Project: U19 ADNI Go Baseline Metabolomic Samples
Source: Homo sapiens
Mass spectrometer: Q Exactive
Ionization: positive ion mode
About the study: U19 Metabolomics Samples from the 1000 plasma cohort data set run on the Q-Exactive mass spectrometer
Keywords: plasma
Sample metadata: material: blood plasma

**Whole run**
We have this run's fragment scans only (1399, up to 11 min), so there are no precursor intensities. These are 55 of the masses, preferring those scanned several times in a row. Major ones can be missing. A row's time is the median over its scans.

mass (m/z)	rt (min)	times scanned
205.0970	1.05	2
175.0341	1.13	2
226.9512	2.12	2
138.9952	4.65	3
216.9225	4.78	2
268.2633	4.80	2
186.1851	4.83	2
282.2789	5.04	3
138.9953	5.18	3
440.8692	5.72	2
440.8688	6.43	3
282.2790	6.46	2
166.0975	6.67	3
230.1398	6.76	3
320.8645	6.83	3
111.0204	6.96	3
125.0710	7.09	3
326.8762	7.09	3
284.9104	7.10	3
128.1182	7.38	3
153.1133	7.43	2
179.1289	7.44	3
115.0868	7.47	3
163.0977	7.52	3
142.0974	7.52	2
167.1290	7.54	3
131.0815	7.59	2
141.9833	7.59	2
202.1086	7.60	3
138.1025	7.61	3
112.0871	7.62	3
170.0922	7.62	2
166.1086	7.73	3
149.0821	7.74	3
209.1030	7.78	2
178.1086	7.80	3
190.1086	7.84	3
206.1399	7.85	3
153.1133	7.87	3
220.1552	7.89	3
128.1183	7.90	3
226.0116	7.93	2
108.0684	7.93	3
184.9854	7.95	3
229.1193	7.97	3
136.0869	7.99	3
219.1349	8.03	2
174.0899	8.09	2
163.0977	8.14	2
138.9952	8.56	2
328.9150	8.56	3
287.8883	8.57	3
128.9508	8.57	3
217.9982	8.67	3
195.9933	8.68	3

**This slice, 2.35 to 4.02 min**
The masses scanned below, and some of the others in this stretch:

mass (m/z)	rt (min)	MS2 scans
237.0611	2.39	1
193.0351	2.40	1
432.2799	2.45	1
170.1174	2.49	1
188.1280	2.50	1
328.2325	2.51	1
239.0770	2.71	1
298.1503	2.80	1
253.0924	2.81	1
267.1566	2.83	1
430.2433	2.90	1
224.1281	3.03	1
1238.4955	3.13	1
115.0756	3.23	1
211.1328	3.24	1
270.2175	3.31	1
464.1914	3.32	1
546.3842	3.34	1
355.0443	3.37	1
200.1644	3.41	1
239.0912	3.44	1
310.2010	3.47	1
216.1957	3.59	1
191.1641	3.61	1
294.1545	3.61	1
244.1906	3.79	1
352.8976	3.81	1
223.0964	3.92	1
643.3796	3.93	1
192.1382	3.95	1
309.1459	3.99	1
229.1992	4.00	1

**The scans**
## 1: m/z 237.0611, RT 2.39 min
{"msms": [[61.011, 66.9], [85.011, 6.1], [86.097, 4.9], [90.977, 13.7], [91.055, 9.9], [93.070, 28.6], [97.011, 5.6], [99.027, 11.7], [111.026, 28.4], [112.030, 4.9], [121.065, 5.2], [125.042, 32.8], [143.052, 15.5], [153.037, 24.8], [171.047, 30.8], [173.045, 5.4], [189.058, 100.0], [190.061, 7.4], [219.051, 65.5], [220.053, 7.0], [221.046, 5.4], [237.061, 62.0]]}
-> Best ion formula, uncertain: C9H17O3S2+.
Peak assignments:
  61.011: C2H5S+ (C7H12O3S lost)
  85.011: C4H5S+ (C5H12O3S lost)
  91.055: C7H7+
  93.070: C7H9+
  97.011: C5H5S+
  99.027: C5H7S+ (C4H10O3S lost)
  111.026: C6H7S+
  121.065: C8H9O+
  125.042: C7H9S+
  143.052: C7H11OS+ (C2H6O2S lost)
  153.037: C8H9OS+
  171.047: C8H11O2S+
  173.045: C8H13S2+ (CH2O2 + H2O lost)
  189.058: C8H13O3S+ (CH4S lost)
  219.051: C9H15O2S2+ (H2O lost)
  237.061: precursor

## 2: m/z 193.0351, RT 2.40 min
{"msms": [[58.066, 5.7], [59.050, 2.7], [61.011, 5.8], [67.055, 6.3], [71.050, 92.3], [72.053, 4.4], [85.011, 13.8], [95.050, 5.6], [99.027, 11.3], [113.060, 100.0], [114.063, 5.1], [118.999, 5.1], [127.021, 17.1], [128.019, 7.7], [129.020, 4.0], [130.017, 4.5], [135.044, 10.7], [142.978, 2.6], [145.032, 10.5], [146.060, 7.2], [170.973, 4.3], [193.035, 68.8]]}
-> Best ion formula, uncertain: C7H13O2S2+.
Possible structures for C7H12O2S2 [M+H]+ (probability):
  2-[1-[(methyldisulfanyl)methyl]cyclopropyl]acetic acid, CSSCC1(CC(=O)O)CC1 14%
  not listed 86%
Peak assignments:
  61.011: C2H5S+ (C5H8O2S lost)
  67.055: C5H7+ (C2H6O2S2 lost)
  71.050: C4H7O+ (C3H6OS2 lost)
  85.011: C4H5S+ (C3H8O2S lost)
  95.050: C6H7O+
  99.027: C5H7S+ (C2H6O2S lost)
  113.060: C6H9O2+ (CH4S2 lost)
  118.999: C4H7S2+ (C3H6O2 lost)
  127.021: C6H7OS+
  145.032: C6H9O2S+ (CH4S lost)
  193.035: precursor

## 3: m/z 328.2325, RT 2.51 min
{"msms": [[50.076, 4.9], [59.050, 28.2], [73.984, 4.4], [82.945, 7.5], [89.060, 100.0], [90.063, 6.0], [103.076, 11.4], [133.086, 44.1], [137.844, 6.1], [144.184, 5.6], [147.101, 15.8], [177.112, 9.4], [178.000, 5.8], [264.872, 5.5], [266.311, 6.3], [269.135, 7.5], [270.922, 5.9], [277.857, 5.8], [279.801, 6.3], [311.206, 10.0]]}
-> Tentatively COCCOCCOCCOCCOCCOCCOC (C14H30O7, [M+NH4]+). Class: Organooxygen compounds.
Possible structures for C14H30O7 [M+NH4]+ (probability):
  COCCOCCOCCOCCOCCOCCOC 58%
  not listed 42%
Peak assignments:
  59.050: C3H7O+
  89.060: C4H9O2+
  103.076: C5H11O2+
  133.086: C6H13O3+
  147.101: C7H15O3+
  177.112: C8H17O4+
  311.206: C14H31O7+ (NH3 lost)

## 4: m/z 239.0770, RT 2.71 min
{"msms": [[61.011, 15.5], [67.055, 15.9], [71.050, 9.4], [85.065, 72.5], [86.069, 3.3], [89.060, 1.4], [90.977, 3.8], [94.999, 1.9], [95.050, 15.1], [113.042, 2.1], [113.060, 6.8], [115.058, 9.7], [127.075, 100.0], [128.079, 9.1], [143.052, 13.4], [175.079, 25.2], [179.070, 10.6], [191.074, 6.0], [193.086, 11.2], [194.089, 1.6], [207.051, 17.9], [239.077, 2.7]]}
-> Formula candidates: C9H19O3S2+, score 0.55. If right, neutral C9H18O3S2, [M+H]+. If C9H19O3S2+: assigned product ions: 207.051 C8H15O2S2+, 191.074 C8H15O3S+, 175.079 C8H15O2S+, 143.052 C7H11OS+, 127.075 C7H11O2+, 115.058 C6H11S+, 113.060 C6H9O2+, 95.050 C6H7O+, 85.065 C5H9O+, 71.050 C4H7O+, 67.055 C5H7+, 61.011 C2H5S+. Losses from the precursor: CH4O to 207.051.

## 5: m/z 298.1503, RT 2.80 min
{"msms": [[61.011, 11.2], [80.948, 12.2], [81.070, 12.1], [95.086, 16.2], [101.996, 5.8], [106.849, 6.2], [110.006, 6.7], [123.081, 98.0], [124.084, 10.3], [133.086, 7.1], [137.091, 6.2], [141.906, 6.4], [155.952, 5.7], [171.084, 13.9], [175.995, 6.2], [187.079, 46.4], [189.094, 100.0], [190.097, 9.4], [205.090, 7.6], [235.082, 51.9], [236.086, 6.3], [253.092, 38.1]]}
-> Losses from the precursor: C2H7N to 253.092. Fragments with one fitting formula: 133.086 C6H13O3+, 95.086 C7H11+.

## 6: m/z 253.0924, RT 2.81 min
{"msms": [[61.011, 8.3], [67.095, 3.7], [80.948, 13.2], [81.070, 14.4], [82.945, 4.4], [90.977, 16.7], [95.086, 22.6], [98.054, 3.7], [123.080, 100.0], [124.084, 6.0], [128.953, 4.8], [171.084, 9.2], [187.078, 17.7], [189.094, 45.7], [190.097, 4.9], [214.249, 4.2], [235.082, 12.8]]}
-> Best ion formula, uncertain: C10H21O3S2+.
Peak assignments:
  61.011: C2H5S+ (C8H16O3S lost)
  81.070: C6H9+
  95.086: C7H11+
  123.080: C8H11O+
  171.084: C9H15OS+
  187.078: C9H15O2S+
  189.094: C9H17O2S+ (CH4OS lost)
  235.082: C10H19O2S2+ (H2O lost)

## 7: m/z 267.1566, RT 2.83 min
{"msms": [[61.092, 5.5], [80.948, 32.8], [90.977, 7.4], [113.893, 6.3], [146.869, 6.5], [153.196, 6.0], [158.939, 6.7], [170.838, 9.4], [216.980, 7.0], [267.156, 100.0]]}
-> Best ion formula, uncertain: C13H24NaO4+. This ion alone may not settle the call.

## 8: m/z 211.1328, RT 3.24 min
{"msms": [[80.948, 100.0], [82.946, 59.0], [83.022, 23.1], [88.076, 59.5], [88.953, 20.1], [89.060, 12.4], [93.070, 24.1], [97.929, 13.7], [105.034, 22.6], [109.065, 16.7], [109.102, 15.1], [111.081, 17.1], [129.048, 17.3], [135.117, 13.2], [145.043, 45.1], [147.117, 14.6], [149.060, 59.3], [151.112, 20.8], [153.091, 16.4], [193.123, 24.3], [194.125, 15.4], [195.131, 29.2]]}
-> Best ion formula, uncertain: C12H19O3+. A better scan would help confirm this. Some main peaks are unassigned, so the spectrum may be mixed.

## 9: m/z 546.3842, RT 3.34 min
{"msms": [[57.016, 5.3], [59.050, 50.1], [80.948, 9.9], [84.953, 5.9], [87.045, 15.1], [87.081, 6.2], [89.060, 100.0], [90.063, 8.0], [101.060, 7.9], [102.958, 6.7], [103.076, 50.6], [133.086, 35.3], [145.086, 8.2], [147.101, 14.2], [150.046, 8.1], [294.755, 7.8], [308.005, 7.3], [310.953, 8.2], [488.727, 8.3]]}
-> Best ion formula, uncertain: C25H56NO11+.
Possible structures for C25H52O11 [M+NH4]+ (probability):
  CCCCOCCOCCOCCOCCOCCOCCOCCOCCOCCOCCOC 24%
  not listed 76%
Peak assignments:
  59.050: C3H7O+
  87.045: C4H7O2+
  87.081: C5H11O+
  89.060: C4H9O2+
  101.060: C5H9O2+
  103.076: C5H11O2+
  133.086: C6H13O3+
  145.086: C7H13O3+
  147.101: C7H15O3+

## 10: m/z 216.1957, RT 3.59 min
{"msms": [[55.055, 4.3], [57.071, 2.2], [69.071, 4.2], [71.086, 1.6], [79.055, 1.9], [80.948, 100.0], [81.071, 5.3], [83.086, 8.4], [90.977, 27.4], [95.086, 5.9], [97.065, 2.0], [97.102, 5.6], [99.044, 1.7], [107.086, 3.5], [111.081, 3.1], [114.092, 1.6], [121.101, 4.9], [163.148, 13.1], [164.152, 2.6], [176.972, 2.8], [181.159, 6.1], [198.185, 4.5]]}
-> The ion is C12H26NO2+. Some main peaks are unassigned, so the spectrum may be mixed.

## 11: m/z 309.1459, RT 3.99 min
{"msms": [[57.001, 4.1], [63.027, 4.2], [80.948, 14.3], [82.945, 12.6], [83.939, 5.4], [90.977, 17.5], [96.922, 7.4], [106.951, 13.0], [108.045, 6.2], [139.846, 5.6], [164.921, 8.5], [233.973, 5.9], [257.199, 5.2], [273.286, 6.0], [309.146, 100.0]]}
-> The ion is C18H22NaO3+. This ion alone may not settle the call.

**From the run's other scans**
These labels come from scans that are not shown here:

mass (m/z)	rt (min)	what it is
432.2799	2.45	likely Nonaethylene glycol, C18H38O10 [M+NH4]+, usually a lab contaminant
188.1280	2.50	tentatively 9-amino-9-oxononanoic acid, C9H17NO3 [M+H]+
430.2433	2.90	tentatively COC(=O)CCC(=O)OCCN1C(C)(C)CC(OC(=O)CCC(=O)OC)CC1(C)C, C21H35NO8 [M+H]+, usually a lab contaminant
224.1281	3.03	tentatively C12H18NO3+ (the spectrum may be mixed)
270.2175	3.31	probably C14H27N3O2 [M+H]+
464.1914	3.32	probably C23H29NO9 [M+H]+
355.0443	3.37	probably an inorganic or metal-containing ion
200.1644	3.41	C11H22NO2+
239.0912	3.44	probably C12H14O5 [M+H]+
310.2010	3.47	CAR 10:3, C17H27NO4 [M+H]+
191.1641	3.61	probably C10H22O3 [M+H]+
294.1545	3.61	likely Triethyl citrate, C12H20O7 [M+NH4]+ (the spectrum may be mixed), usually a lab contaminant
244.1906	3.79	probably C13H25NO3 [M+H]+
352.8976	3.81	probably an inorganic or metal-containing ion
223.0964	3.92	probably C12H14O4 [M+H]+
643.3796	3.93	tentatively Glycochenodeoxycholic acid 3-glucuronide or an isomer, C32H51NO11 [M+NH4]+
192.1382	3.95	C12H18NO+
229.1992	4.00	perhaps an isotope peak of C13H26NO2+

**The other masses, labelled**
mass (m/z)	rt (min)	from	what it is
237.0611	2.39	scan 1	tentatively C9H17O3S2+
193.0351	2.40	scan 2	tentatively C7H13O2S2+
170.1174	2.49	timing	probably [M+H-H2O]+ of the molecule that gives 188.1280 (tentatively 9-amino-9-oxononanoic acid)
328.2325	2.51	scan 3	tentatively COCCOCCOCCOCCOCCOCCOC, C14H30O7 [M+NH4]+, usually a lab contaminant
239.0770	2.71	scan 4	unassigned
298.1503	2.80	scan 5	unassigned
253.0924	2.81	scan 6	tentatively C10H21O3S2+
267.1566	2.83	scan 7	tentatively C13H24NaO4+
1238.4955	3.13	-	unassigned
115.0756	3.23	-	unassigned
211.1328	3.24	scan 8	tentatively C12H19O3+ (the spectrum may be mixed)
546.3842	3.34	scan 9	tentatively C25H56NO11+
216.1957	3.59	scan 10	probably C12H26NO2+ (the spectrum may be mixed)
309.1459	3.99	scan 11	probably C18H22NaO3+

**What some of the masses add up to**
- At 2.50 min, 2 masses probably come from one molecule, tentatively 9-amino-9-oxononanoic acid (C9H17NO3): 188.1280 [M+H]+ and 170.1174 [M+H-H2O]+.